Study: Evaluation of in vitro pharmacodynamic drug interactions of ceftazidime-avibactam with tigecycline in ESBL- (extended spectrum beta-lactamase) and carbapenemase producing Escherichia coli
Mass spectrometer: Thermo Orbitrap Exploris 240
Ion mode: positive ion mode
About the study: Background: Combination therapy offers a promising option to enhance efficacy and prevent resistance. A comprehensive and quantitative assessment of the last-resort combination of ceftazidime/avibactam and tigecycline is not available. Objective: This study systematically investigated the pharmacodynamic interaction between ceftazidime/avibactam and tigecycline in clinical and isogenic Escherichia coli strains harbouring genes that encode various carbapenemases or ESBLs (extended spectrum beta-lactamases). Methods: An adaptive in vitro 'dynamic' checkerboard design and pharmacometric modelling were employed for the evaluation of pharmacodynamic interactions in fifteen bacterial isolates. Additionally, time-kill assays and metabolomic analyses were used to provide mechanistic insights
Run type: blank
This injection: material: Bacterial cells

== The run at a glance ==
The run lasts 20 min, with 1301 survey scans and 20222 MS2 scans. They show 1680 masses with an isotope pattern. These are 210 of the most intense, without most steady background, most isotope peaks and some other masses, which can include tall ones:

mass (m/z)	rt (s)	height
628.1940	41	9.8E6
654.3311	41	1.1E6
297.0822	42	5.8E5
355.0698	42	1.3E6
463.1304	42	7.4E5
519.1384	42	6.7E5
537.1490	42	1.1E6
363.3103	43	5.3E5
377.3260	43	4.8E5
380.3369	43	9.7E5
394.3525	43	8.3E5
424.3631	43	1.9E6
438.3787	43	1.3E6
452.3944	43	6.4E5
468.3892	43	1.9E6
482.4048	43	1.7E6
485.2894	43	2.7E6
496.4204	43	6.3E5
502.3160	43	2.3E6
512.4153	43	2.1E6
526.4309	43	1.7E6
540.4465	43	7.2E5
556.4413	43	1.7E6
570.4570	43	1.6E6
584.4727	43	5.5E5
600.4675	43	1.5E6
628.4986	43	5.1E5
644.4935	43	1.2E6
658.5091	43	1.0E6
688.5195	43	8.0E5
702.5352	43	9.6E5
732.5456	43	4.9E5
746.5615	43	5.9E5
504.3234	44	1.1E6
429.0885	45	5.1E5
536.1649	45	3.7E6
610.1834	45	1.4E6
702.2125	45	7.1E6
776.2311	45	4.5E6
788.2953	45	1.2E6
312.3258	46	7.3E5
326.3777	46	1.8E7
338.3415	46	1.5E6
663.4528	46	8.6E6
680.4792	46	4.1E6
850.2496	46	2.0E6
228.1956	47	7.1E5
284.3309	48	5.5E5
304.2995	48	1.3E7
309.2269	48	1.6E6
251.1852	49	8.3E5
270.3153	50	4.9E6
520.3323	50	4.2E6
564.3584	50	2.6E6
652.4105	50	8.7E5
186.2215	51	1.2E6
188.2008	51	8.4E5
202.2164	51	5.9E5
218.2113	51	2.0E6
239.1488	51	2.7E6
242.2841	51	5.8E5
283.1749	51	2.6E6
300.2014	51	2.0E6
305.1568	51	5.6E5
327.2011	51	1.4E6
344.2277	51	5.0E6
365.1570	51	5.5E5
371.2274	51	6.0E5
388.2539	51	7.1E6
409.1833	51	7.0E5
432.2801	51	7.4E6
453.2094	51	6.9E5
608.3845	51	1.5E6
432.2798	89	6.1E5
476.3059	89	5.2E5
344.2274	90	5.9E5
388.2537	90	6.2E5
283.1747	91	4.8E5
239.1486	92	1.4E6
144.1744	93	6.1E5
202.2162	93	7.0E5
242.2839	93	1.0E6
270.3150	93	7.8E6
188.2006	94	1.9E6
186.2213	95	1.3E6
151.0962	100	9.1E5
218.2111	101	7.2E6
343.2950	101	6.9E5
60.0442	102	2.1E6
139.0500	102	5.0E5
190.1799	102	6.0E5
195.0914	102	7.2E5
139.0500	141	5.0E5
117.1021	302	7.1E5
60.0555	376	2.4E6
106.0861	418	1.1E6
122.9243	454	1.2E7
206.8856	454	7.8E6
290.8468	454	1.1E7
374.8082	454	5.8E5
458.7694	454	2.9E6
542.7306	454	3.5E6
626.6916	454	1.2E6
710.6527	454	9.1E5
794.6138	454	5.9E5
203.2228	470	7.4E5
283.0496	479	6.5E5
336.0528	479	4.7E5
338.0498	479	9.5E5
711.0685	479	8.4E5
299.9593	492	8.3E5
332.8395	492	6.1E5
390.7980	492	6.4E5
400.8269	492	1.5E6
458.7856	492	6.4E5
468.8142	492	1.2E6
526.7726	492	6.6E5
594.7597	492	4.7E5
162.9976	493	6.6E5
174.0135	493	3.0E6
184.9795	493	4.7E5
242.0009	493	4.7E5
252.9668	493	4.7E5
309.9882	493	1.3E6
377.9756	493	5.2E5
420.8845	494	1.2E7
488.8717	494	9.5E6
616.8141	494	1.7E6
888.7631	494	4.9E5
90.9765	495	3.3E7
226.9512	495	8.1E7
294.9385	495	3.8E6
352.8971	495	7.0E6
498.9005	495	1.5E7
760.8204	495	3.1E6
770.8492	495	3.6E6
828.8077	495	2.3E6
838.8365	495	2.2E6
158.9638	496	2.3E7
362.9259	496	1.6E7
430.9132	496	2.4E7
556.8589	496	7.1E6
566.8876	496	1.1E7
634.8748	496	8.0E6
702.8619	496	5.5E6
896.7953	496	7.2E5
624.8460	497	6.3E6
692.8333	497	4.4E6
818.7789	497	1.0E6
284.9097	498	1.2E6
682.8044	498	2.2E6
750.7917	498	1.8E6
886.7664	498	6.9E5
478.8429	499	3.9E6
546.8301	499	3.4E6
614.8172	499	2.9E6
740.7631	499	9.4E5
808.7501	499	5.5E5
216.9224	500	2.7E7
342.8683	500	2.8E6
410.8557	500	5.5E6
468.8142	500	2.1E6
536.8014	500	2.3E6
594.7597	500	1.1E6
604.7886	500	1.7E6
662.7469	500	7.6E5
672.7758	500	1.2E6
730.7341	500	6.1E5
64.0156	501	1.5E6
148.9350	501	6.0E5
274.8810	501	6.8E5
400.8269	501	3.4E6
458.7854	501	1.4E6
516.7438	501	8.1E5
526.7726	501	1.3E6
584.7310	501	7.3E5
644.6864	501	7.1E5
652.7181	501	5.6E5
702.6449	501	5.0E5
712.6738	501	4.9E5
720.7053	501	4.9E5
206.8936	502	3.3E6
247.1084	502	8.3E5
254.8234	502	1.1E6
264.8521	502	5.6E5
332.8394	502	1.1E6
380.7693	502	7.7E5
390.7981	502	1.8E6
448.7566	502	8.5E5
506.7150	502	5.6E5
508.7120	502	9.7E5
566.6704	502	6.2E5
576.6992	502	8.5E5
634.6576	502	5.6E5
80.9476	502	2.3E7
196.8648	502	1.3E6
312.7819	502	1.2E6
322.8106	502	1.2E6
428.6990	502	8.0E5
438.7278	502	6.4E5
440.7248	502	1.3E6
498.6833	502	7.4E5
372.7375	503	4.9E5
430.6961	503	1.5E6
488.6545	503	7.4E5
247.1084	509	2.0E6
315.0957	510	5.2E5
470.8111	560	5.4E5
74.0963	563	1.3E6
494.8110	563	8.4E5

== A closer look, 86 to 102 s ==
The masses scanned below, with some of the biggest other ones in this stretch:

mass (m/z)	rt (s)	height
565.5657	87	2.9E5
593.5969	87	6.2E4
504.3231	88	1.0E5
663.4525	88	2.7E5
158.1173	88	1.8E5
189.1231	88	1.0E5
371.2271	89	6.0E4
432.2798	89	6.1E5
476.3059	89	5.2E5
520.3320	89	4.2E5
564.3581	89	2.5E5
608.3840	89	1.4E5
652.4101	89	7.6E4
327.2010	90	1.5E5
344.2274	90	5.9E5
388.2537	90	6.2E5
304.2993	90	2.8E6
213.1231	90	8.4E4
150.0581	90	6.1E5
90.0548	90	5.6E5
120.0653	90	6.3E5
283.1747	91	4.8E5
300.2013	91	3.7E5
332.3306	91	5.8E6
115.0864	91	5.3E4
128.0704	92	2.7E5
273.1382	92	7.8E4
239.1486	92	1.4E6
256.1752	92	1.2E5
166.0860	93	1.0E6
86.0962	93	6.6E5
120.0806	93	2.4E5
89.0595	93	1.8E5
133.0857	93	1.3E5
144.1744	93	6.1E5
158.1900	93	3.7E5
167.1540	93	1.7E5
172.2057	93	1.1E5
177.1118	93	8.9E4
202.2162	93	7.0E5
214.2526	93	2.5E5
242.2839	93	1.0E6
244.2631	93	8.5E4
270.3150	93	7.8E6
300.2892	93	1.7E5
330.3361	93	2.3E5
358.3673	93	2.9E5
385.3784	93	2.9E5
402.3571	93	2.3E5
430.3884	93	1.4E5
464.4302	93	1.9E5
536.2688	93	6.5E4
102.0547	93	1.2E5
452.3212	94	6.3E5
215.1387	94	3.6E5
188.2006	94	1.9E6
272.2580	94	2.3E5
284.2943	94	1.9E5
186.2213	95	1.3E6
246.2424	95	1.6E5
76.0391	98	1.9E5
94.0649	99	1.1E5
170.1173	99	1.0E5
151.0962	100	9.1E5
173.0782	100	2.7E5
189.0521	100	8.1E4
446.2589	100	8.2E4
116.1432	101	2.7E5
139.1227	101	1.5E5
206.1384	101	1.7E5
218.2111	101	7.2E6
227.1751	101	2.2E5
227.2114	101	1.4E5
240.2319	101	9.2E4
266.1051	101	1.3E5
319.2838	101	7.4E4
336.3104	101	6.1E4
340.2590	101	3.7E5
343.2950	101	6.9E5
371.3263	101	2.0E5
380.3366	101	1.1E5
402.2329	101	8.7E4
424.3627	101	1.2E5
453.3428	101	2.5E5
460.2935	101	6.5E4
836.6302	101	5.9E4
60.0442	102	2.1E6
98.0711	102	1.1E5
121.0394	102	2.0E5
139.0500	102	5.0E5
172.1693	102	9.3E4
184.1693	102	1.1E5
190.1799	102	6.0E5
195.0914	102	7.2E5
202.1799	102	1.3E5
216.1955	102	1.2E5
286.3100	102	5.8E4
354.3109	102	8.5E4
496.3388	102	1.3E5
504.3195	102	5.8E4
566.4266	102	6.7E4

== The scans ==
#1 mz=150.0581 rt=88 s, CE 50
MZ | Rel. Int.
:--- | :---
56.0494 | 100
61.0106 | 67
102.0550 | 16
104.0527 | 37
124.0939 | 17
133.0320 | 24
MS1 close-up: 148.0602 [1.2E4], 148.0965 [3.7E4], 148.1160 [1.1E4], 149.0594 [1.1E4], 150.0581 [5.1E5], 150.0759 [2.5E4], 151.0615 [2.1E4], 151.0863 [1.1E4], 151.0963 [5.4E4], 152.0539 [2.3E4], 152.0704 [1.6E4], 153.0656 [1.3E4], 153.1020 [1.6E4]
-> C5H11NO2S, seen as [M+H]+. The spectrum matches Methionine, CSCCC(N)C(=O)O (MSI level 2). Isomers are not excluded.
Peaks: 56.0494: C3H6N+ (C2H6O2S lost); 61.0106: C2H5S+ (C3H7NO2 lost); 102.0550: C4H8NO2+ (CH4S lost); 104.0527: C4H10NS+ (CH2O2 lost); 133.0320: C5H9O2S+ (NH3 lost)

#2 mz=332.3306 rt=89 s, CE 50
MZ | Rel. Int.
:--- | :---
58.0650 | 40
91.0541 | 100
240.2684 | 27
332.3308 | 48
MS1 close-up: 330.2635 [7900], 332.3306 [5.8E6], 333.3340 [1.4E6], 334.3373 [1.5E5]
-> Benzyl-dimethyl-tetradecylammonium, CCCCCCCCCCCCCC[N+](C)(C)Cc1ccccc1 or a close isomer (C23H42N, [M]+). (p = 0.97).
Peaks: 58.0650: C3H8N+; 91.0541: C7H7+; 240.2684: C16H34N+ (C7H8 lost); 332.3308: precursor

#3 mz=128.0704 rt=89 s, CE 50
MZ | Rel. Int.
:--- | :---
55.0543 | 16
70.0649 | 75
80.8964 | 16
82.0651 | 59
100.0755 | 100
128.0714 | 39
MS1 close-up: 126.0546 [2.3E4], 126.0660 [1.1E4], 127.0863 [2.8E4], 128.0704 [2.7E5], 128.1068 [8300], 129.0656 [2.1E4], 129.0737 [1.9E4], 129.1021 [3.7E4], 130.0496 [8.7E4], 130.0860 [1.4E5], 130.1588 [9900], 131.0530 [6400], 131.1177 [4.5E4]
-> The ion is C6H10NO2+. (p = 0.99).
Peaks: 55.0543: C4H7+ (C2H3NO2 lost); 70.0649: C4H8N+ (C2H2O2 lost); 82.0651: C5H8N+ (CH2O2 lost); 100.0755: C5H10NO+ (CO lost); 128.0714: precursor

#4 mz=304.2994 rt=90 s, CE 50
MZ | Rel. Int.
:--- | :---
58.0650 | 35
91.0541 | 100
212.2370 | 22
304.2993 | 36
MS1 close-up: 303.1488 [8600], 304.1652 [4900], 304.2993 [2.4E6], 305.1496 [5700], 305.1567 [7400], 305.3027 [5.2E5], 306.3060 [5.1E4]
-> Benzododecinium, CCCCCCCCCCCC[N+](C)(C)Cc1ccccc1 or a close isomer (C21H38N, [M]+). (p = 0.97). Likely class: Benzene and substituted derivatives.
Peaks: 58.0650: C3H8N+; 91.0541: C7H7+; 212.2370: C14H30N+ (C7H8 lost); 304.2993: precursor

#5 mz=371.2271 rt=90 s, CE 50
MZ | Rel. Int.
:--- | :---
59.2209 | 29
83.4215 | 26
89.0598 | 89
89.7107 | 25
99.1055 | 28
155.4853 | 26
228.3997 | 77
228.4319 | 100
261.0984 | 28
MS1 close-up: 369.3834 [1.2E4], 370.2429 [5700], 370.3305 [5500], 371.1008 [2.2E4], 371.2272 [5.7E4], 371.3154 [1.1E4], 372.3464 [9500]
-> Tentative composition C16H35O9+. This ion alone may not settle the call. Much of the strong signal is not assigned to this ion.

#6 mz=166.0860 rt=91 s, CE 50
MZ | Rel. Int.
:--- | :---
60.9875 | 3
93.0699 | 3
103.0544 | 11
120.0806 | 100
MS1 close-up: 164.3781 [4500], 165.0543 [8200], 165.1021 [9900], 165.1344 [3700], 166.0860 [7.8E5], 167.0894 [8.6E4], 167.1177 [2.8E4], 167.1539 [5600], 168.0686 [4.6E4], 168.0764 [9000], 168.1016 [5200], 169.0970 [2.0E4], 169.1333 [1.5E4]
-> [M+H]+ of C9H11NO2: Phenylalanine, NC(Cc1ccccc1)C(=O)O. (p = 0.94). Likely class: Carboxylic acids and derivatives.
Peaks: 103.0544: C8H7+ (CH5NO2 lost); 120.0806: C8H10N+ phenylalanine immonium
Candidates for C9H11NO2 [M+H]+, with the chance of each: Phenylalanine, NC(Cc1ccccc1)C(=O)O: 94%; something else: 6%

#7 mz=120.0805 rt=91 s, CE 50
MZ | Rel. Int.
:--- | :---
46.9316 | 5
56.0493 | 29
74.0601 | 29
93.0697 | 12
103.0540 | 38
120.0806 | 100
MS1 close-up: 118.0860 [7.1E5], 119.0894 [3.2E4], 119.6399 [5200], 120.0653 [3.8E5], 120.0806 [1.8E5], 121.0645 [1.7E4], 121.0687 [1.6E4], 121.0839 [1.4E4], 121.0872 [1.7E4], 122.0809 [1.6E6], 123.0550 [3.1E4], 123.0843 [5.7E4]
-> The ion is C8H10N+. Possibly formed in the source. (p = 1.00).
Peaks: 56.0493: C3H6N+ (C5H4 lost); 93.0697: C7H9+ (HCN lost); 103.0540: C8H7+ (NH3 lost); 120.0806: precursor

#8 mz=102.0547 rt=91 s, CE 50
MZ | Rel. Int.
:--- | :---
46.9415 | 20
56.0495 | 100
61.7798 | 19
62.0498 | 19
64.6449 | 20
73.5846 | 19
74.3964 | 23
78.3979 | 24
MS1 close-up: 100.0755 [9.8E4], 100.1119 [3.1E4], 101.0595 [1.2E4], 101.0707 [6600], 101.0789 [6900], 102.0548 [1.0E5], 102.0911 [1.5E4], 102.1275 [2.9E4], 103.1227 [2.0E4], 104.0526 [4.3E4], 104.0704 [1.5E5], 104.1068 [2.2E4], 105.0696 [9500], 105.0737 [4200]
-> The ion is C4H8NO2+. Possibly formed in the source. Much of the strong signal is not assigned to this ion.

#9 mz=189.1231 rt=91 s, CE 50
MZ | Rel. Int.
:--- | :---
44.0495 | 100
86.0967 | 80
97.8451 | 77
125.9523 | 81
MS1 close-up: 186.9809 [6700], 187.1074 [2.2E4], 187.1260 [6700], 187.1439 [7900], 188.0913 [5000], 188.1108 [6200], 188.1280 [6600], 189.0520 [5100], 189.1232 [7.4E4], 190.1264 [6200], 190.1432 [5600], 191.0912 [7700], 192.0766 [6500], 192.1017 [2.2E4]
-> The ion is C8H17N2O3+. (p = 0.97).
Peaks: 44.0495: C2H6N+; 86.0967: C5H12N+

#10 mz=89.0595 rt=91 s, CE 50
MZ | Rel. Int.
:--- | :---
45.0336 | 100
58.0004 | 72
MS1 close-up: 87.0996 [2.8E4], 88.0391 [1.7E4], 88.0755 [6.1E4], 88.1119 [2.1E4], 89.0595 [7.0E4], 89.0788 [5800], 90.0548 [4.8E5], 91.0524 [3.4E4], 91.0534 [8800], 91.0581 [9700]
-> The ion is C4H9O2+. A better scan would help confirm this. (p = 0.97).
Peaks: 45.0336: C2H5O+ (C2H4O lost)

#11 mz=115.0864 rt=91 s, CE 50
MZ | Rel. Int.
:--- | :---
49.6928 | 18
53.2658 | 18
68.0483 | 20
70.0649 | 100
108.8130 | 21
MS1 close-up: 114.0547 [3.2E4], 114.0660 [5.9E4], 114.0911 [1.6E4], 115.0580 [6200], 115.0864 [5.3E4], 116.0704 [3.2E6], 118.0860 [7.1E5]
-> C5H11N2O+; most likely C5H10N2O as [M+H]+. No structure assigned. (p = 0.91).
Peaks: 70.0649: C4H8N+ (CH3NO lost)
Candidates, with the chance of each: 3-aminopiperidin-2-one, NC1CCCNC1=O as [M+H]+: 12%; Ornithine, NCCCC(N)C(=O)O as [M+H-H2O]+: 12%; prolinamide, NC(=O)C1CCCN1 as [M+H]+: 11%; something else: 65%

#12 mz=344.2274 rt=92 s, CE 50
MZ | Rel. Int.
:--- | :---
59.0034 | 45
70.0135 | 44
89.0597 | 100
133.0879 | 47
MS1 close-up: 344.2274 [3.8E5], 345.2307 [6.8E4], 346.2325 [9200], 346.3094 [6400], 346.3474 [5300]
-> Tentative composition C14H34NO8+. (p = 0.67).
Peaks: 89.0597: C4H9O2+

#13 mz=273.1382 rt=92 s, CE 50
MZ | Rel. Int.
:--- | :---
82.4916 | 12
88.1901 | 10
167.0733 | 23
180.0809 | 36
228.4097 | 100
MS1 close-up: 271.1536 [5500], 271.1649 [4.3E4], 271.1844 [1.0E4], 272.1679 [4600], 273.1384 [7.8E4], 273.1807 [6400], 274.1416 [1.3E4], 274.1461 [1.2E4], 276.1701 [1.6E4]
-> C19H17N2+; most likely C19H16N2 as [M+H]+. No structure assigned. Much of the strong signal is not assigned to this ion.

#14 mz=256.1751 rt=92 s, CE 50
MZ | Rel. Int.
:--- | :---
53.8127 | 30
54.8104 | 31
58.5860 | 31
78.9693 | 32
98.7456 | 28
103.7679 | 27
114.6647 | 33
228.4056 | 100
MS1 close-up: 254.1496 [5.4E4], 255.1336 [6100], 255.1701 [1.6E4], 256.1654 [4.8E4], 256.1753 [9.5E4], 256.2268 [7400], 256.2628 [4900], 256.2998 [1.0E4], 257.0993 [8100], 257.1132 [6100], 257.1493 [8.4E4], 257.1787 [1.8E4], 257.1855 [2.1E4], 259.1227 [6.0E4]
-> Tentative composition C10H26NO6+. This ion alone may not settle the call. Much of the strong signal is not assigned to this ion.

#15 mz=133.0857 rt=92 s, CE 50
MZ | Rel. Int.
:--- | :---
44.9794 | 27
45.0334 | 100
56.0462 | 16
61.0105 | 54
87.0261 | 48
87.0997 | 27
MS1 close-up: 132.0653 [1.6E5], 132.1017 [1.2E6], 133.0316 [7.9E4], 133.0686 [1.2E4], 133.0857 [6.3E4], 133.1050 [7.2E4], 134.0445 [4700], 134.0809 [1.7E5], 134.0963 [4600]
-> The ion is C6H13O3+. Possibly formed in the source. Much of the strong signal is not assigned to this ion. The spectrum may be mixed.

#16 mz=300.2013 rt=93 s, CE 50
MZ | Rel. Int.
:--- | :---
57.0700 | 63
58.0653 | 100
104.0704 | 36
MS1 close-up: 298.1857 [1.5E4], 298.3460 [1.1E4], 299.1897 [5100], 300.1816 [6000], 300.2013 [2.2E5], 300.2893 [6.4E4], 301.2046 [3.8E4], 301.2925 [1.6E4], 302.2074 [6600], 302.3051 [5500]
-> The ion is C12H30NO7+. This ion alone may not settle the call. (p = 0.92).
Peaks: 57.0700: C4H9+

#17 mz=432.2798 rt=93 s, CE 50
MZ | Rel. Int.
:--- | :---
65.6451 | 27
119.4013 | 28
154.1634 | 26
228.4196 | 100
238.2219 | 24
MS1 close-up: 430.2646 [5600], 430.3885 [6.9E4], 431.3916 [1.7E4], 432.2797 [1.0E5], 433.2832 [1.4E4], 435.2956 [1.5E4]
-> Tentative composition C18H42NO10+. A better scan would help confirm this. Much of the strong signal is not assigned to this ion.

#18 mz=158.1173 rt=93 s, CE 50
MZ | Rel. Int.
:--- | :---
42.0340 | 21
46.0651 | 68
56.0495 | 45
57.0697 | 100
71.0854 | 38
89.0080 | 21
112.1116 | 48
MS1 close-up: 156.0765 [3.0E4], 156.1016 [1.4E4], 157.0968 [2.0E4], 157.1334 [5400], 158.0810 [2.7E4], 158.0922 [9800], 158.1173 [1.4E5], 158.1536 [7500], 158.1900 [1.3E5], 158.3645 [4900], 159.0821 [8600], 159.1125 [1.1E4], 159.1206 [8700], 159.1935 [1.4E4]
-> The ion is C8H16NO2+. (p = 0.98).
Peaks: 42.0340: C2H4N+; 46.0651: C2H8N+; 56.0495: C3H6N+; 57.0697: C4H9+; 71.0854: C5H11+ (C3H5NO2 lost); 112.1116: C7H14N+ (CH2O2 lost)

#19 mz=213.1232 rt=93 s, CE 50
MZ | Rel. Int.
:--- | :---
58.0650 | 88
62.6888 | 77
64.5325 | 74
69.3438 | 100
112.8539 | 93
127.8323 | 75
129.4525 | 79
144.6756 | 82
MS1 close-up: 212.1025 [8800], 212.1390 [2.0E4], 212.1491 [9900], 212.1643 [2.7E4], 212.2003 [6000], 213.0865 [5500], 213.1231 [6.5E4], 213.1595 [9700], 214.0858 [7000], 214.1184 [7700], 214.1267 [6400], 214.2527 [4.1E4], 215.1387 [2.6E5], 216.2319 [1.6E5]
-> The ion is C10H17N2O3+. A better scan would help confirm this. Much of the strong signal is not assigned to this ion.

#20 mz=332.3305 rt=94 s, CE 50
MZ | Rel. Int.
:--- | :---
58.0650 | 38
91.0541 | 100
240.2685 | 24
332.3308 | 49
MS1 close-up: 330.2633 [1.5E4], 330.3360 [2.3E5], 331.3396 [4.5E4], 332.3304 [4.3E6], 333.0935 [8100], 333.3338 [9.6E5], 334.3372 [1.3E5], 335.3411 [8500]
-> Benzyl-dimethyl-tetradecylammonium, CCCCCCCCCCCCCC[N+](C)(C)Cc1ccccc1 or a close isomer (C23H42N, [M]+). (p = 0.97). Likely class: Benzene and substituted derivatives.
Peaks: 58.0650: C3H8N+; 91.0541: C7H7+; 240.2685: C16H34N+ (C7H8 lost); 332.3308: precursor

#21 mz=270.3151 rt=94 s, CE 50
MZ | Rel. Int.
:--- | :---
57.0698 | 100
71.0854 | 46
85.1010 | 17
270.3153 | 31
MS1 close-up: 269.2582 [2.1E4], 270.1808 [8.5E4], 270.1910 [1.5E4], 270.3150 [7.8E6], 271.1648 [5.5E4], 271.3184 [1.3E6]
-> The ion is C18H40N+. (p = 1.00).
Peaks: 57.0698: C4H9+; 71.0854: C5H11+; 85.1010: C6H13+; 270.3153: precursor

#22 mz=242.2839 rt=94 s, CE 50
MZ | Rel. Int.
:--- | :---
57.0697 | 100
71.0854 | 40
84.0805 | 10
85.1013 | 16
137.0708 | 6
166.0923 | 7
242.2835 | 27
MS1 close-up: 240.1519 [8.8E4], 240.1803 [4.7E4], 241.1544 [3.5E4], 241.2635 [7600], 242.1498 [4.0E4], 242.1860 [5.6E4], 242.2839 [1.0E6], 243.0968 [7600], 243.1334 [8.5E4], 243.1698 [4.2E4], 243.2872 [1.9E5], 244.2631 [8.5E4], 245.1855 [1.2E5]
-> The ion is C16H36N+. (p = 1.00). Likely class: Organonitrogen compounds.
Peaks: 57.0697: C4H9+; 71.0854: C5H11+; 85.1013: C6H13+; 242.2835: precursor

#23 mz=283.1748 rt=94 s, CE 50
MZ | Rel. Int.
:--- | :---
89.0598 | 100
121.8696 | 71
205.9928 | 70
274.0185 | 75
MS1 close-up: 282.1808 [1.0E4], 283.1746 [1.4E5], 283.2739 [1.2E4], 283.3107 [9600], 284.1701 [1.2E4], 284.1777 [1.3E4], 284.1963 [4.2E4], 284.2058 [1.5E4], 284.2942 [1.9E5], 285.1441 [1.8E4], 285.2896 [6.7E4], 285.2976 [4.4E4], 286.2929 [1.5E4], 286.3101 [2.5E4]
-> Tentative composition C12H27O7+. Much of the strong signal is not assigned to this ion.

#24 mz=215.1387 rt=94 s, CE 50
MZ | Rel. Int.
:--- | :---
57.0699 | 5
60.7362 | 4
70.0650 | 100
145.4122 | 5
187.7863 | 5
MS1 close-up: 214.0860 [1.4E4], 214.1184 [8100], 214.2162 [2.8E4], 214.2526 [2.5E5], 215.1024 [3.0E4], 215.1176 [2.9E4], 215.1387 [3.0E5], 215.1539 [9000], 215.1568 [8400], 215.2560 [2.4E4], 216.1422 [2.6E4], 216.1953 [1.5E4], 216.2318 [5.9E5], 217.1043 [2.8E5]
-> The ion is C10H19N2O3+. (p = 0.94).
Peaks: 57.0699: C4H9+; 70.0650: C4H8N+

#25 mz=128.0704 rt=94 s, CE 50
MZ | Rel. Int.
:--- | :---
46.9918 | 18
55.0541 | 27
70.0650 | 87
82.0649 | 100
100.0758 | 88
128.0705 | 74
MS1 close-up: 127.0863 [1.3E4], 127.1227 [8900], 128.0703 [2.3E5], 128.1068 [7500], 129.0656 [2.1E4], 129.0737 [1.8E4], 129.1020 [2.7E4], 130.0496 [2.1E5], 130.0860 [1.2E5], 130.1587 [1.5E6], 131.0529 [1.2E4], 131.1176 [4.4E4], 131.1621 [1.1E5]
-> C6H10NO2+; most likely C6H9NO2 as [M+H]+. No structure assigned. (p = 0.79).
Peaks: 55.0541: C4H7+ (C2H3NO2 lost); 70.0650: C4H8N+ (C2H2O2 lost); 82.0649: C5H8N+ (CH2O2 lost); 100.0758: C5H10NO+ (CO lost); 128.0705: precursor

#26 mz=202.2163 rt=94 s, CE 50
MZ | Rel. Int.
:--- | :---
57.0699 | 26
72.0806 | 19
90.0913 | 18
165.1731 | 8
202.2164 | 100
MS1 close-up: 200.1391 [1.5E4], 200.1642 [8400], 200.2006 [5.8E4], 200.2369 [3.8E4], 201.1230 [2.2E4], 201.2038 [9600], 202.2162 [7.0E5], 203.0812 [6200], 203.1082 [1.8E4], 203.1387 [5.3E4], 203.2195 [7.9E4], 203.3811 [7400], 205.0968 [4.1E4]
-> The ion is C12H28NO+. (p = 1.00).
Peaks: 57.0699: C4H9+; 72.0806: C4H10N+; 90.0913: C4H12NO+; 202.2164: precursor

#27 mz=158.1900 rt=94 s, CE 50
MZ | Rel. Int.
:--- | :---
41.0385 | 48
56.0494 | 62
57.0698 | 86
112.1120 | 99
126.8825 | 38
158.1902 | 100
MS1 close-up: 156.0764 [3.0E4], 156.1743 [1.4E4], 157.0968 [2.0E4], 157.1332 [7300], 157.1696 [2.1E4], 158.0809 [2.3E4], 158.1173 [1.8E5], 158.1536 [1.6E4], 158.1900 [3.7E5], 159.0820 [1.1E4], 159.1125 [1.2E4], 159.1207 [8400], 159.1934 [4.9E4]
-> Tentative composition C10H24N+.

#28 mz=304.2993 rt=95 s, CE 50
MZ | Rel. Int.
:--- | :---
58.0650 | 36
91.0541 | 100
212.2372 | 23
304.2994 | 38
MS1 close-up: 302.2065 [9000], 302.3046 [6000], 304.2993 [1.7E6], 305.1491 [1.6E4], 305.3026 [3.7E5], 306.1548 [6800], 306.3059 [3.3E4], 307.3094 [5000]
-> Benzododecinium, CCCCCCCCCCCC[N+](C)(C)Cc1ccccc1 or a close isomer (C21H38N, [M]+). (p = 0.97).
Peaks: 58.0650: C3H8N+; 91.0541: C7H7+; 212.2372: C14H30N+ (C7H8 lost); 304.2994: precursor

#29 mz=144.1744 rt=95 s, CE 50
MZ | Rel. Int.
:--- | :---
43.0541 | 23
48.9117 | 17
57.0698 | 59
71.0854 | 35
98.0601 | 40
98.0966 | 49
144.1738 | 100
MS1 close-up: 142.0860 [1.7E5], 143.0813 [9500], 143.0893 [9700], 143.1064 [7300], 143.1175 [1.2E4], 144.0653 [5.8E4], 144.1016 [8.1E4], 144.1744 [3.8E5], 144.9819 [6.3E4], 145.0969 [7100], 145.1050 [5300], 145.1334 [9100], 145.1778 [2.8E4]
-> The ion is C9H22N+. (p = 0.99).
Peaks: 43.0541: C3H7+; 57.0698: C4H9+ (C5H13N lost); 71.0854: C5H11+ (C4H11N lost); 144.1738: precursor

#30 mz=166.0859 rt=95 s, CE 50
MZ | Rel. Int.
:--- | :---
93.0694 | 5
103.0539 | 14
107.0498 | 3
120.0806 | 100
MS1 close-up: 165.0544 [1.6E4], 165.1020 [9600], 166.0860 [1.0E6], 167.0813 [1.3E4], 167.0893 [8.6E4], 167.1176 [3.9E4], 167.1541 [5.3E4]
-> [M+H]+ of C9H11NO2; probably Phenylalanine, NC(Cc1ccccc1)C(=O)O or a near isomer. (p = 0.74).
Peaks: 93.0694: C7H9+ (C2H3NO2 lost); 103.0539: C8H7+ (CH5NO2 lost); 120.0806: C8H10N+ (CH2O2 lost)
Candidates for C9H11NO2 [M+H]+, with the chance of each: Phenylalanine, NC(Cc1ccccc1)C(=O)O: 47%; something else: 53%

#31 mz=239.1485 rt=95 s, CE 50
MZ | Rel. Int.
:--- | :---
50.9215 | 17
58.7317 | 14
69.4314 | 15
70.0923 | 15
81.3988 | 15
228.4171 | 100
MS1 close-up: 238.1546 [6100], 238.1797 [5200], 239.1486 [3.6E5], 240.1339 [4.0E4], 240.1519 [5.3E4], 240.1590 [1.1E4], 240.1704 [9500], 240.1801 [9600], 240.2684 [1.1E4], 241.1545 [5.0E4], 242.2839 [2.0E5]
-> Tentative composition C10H23O6+. A better scan would help confirm this. Much of the strong signal is not assigned to this ion.

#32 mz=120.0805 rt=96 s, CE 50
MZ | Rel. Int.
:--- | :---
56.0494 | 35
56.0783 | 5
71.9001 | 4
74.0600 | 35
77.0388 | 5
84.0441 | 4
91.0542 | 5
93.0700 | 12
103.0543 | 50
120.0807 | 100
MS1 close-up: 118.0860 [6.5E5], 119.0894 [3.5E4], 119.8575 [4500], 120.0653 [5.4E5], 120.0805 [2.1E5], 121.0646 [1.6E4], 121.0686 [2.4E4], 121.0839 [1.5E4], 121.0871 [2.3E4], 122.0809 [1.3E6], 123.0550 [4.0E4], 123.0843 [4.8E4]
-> The ion is C8H10N+. Possibly formed in the source. (p = 1.00).
Peaks: 56.0494: C3H6N+ (C5H4 lost); 77.0388: C6H5+ (C2H5N lost); 91.0542: C7H7+ (CH3N lost); 93.0700: C7H9+ (HCN lost); 103.0543: C8H7+ (NH3 lost); 120.0807: precursor

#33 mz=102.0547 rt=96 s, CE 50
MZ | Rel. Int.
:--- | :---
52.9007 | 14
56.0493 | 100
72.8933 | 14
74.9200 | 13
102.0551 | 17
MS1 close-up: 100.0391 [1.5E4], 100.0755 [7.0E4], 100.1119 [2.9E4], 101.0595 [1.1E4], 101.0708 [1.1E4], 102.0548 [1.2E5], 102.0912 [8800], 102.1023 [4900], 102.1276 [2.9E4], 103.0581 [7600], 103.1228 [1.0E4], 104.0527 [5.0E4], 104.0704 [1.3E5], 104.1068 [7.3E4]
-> The ion is C4H8NO2+. Possibly formed in the source. (p = 0.99).
Peaks: 56.0493: C3H6N+ (CH2O2 lost); 102.0551: precursor

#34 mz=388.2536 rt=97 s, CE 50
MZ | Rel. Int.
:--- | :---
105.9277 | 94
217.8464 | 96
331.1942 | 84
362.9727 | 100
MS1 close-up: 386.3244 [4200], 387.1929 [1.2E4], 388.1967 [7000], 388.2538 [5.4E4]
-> Tentative composition C16H38NO9+. A better scan would help confirm this. Much of the strong signal is not assigned to this ion.

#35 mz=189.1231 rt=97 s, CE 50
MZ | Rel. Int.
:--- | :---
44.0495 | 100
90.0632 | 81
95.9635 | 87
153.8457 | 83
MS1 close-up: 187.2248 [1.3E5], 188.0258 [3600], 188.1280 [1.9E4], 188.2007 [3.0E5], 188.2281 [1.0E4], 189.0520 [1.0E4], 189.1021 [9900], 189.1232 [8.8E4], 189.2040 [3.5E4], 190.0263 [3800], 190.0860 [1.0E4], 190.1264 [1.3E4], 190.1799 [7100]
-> The ion is C8H17N2O3+. Much of the strong signal is not assigned to this ion.

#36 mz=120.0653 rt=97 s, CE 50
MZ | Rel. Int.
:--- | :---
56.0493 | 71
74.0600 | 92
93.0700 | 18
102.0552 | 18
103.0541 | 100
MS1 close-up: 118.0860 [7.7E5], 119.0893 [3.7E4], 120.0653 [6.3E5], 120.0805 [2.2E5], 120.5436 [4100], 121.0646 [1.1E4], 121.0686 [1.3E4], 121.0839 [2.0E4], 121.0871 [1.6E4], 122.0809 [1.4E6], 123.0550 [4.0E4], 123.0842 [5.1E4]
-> C4H10NO3+; most likely C4H9NO3 as [M+H]+. No structure assigned. (p = 0.99).
Peaks: 56.0493: C3H6N+ (CH2O2 + H2O lost); 74.0600: C3H8NO+ (CH2O2 lost); 102.0552: C4H8NO2+ (H2O lost)
Candidates for C4H9NO3 [M+H]+, with the chance of each: threonine, CC(O)C(N)C(=O)O: 33%; Homoserine, NC(CCO)C(=O)O: 6%; something else: 61%

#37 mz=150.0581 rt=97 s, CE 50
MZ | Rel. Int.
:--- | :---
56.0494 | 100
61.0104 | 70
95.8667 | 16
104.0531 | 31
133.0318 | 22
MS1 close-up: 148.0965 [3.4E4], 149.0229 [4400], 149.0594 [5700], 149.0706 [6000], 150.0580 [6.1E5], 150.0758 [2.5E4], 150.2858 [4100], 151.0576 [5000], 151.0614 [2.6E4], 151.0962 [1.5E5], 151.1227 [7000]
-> C5H12NO2S+; most likely C5H11NO2S as [M+H]+. No structure assigned. (p = 0.77).
Peaks: 56.0494: C3H6N+ (C2H6O2S lost); 61.0104: C2H5S+ (C3H7NO2 lost); 104.0531: C4H10NS+ (CH2O2 lost); 133.0318: C5H9O2S+ (NH3 lost)
Candidates for C5H11NO2S [M+H]+, with the chance of each: Methionine, CSCCC(N)C(=O)O: 32%; something else: 68%

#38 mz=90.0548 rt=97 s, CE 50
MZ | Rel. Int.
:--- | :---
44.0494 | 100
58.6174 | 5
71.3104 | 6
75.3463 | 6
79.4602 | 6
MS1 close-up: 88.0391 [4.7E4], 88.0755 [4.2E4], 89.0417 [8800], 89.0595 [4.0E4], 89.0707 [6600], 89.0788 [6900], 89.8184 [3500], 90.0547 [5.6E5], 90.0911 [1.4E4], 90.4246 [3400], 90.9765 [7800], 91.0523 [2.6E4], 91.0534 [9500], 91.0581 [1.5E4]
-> [M+H]+ of C3H7NO2; best candidate, uncertain: Alanine, CC(N)C(=O)O. (p = 0.53). Likely class: Carboxylic acids and derivatives. A better scan would help confirm this.
Peaks: 44.0494: C2H6N+ (CH2O2 lost)
Candidates for C3H7NO2 [M+H]+, with the chance of each: Alanine, CC(N)C(=O)O: 53%; Sarcosine, CNCC(=O)O: 13%; something else: 34%

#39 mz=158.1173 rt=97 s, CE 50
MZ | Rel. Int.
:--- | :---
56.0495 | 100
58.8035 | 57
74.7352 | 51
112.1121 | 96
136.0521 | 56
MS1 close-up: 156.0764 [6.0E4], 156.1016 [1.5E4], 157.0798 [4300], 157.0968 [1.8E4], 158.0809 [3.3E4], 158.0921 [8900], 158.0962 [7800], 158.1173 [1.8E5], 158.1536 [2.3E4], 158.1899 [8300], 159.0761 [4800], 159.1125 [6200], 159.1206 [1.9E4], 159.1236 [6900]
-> The ion is C8H16NO2+. (p = 0.99).
Peaks: 56.0495: C3H6N+; 112.1121: C7H14N+ (CH2O2 lost)

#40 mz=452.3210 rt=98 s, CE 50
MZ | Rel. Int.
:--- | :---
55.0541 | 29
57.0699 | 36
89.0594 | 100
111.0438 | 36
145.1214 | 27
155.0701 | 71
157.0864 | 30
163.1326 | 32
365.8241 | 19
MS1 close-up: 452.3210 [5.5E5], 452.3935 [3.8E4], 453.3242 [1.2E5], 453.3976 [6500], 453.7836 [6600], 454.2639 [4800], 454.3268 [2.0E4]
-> Bis[2-(2-butoxyethoxy)ethyl] hexandioate, CCCCOCCOCCOC(=O)CCCCC(=O)OCCOCCOCCCC or a close isomer (C22H42O8, [M+NH4]+). (p = 0.91).
Peaks: 55.0541: C4H7+; 57.0699: C4H9+; 89.0594: C4H9O2+; 111.0438: C6H7O2+; 145.1214: C8H17O2+; 155.0701: C8H11O3+; 157.0864: C8H13O3+; 163.1326: C8H19O3+
Candidates for C22H42O8 [M+NH4]+, with the chance of each: Bis[2-(2-butoxyethoxy)ethyl] hexandioate, CCCCOCCOCCOC(=O)CCCCC(=O)OCCOCCOCCCC: 34%; bis[2-(2-butoxyethoxy)ethyl] 2-propylpropanedioate, CCCCOCCOCCOC(=O)C(CCC)C(=O)OCCOCCOCCCC: 3%; something else: 63%

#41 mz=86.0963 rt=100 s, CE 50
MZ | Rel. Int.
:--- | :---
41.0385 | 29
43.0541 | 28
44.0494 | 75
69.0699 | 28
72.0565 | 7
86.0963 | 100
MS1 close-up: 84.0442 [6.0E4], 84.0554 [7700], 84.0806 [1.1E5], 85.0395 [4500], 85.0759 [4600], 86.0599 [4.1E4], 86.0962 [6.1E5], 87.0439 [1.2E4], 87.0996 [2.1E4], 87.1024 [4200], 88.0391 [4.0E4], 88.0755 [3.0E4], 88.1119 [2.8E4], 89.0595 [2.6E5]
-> The ion is C5H12N+. Possibly formed in the source. (p = 1.00).
Peaks: 41.0385: C3H5+ (C2H7N lost); 43.0541: C3H7+ (C2H5N lost); 44.0494: C2H6N+ (C3H6 lost); 69.0699: C5H9+ (NH3 lost); 86.0963: precursor

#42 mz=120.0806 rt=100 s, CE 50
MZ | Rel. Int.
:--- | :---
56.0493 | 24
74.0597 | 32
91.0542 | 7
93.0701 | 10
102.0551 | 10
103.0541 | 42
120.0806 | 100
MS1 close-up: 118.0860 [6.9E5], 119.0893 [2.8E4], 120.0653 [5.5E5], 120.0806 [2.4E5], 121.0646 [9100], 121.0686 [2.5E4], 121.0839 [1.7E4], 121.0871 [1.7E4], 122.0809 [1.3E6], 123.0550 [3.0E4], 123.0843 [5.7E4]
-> The ion is C8H10N+. Possibly formed in the source. (p = 1.00).
Peaks: 56.0493: C3H6N+ (C5H4 lost); 91.0542: C7H7+ (CH3N lost); 93.0701: C7H9+ (HCN lost); 103.0541: C8H7+ (NH3 lost); 120.0806: precursor

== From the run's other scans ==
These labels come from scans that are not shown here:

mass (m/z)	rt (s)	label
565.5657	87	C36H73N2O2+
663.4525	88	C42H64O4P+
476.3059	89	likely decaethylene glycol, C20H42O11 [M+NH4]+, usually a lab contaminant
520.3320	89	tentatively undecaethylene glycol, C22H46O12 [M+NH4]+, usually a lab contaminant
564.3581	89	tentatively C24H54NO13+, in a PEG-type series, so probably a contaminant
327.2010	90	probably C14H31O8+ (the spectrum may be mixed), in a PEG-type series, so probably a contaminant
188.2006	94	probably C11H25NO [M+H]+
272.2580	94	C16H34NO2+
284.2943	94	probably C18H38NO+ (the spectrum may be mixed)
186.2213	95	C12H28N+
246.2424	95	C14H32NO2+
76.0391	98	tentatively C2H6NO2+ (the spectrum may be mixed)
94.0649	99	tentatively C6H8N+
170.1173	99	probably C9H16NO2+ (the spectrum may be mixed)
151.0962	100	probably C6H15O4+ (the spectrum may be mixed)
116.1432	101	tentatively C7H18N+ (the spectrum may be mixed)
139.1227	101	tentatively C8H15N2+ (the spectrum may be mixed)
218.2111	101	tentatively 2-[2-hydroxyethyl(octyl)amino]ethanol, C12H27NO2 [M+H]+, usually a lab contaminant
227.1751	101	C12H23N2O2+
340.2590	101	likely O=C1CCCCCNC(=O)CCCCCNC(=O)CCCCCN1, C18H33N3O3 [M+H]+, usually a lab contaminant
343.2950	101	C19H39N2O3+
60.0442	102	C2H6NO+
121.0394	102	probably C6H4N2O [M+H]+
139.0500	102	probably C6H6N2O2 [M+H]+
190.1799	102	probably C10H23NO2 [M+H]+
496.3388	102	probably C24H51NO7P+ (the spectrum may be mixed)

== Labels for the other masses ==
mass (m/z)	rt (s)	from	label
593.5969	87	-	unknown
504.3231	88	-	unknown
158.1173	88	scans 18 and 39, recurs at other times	C8H16NO2+ (perhaps background, or a peak's tail)
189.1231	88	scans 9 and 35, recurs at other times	C8H17N2O3+ (perhaps background, or a peak's tail)
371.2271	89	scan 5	tentatively C16H35O9+ (the spectrum may be mixed), in a PEG-type series, so probably a contaminant
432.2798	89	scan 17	tentatively C18H42NO10+ (the spectrum may be mixed), in a PEG-type series, so probably a contaminant
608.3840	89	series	probably an ethoxylated polymer, one of a series with steps of C2H4O
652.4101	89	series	probably an ethoxylated polymer, one of a series with steps of C2H4O
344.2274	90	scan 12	tentatively C14H34NO8+, in a PEG-type series, so probably a contaminant
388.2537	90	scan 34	tentatively C16H38NO9+ (the spectrum may be mixed), in a PEG-type series, so probably a contaminant
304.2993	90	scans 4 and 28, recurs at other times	Benzododecinium or an isomer, C21H38N [M]+, usually a lab contaminant (perhaps background, or a peak's tail)
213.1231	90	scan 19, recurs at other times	probably C10H17N2O3+ (the spectrum may be mixed) (perhaps background, or a peak's tail)
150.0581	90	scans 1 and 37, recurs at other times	putatively Methionine, C5H11NO2S [M+H]+ (perhaps background, or a peak's tail)
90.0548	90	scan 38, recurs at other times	tentatively Alanine, C3H7NO2 [M+H]+ (perhaps background, or a peak's tail)
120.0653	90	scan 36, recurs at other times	probably C4H9NO3 [M+H]+ (perhaps background, or a peak's tail)
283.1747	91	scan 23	tentatively C12H27O7+ (the spectrum may be mixed), in a PEG-type series, so probably a contaminant
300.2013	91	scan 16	probably C12H30NO7+, in a PEG-type series, so probably a contaminant
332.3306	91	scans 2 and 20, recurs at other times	Benzyl-dimethyl-tetradecylammonium or an isomer, C23H42N [M]+, usually a lab contaminant (perhaps background, or a peak's tail)
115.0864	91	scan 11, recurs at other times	probably C5H10N2O [M+H]+ (perhaps background, or a peak's tail)
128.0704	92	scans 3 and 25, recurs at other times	probably C6H9NO2 [M+H]+ (perhaps background, or a peak's tail)
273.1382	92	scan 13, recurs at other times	probably C19H16N2 [M+H]+ (the spectrum may be mixed) (perhaps background, or a peak's tail)
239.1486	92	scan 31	tentatively C10H23O6+ (the spectrum may be mixed), in a PEG-type series, so probably a contaminant
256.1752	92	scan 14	tentatively C10H26NO6+ (the spectrum may be mixed), in a PEG-type series, so probably a contaminant
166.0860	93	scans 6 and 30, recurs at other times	Phenylalanine, C9H11NO2 [M+H]+ (perhaps background, or a peak's tail)
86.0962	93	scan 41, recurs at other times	C5H12N+ (perhaps background, or a peak's tail)
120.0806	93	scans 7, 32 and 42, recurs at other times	C8H10N+ (perhaps background, or a peak's tail)
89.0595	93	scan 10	probably C4H9O2+
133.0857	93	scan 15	probably C6H13O3+ (the spectrum may be mixed)
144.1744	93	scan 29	C9H22N+
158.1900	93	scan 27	tentatively C10H24N+
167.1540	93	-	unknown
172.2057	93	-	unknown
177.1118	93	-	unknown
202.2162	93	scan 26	C12H28NO+
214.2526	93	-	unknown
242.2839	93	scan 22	C16H36N+
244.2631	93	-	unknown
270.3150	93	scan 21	C18H40N+
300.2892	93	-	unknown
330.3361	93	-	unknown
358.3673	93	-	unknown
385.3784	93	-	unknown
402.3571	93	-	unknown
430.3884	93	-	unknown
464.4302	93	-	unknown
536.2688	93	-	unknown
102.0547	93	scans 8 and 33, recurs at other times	probably C4H8NO2+ (the spectrum may be mixed) (perhaps background, or a peak's tail)
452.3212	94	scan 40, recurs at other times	Bis[2-(2-butoxyethoxy)ethyl] hexandioate or an isomer, C22H42O8 [M+NH4]+, usually a lab contaminant (perhaps background, or a peak's tail)
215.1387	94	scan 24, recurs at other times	C10H19N2O3+ (perhaps background, or a peak's tail)
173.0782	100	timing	probably [M+Na]+ of the molecule that gives 151.0962 (C6H14O4)
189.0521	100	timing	probably [M+K]+ of the molecule that gives 151.0962 (C6H14O4)
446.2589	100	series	probably an ethoxylated polymer, one of a series with steps of C2H4O
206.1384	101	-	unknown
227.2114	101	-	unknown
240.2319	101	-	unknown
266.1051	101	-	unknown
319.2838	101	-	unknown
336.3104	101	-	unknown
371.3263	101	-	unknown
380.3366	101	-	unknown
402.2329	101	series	probably an ethoxylated polymer, one of a series with steps of C2H4O
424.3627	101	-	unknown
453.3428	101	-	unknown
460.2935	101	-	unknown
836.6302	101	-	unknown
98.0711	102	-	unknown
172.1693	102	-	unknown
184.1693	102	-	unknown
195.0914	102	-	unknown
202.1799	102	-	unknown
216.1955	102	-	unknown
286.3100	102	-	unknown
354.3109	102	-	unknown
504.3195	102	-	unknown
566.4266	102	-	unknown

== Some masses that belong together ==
- At 100 s, 3 masses probably come from one molecule, C6H14O4: 151.0962 [M+H]+, 173.0782 [M+Na]+ and 189.0521 [M+K]+.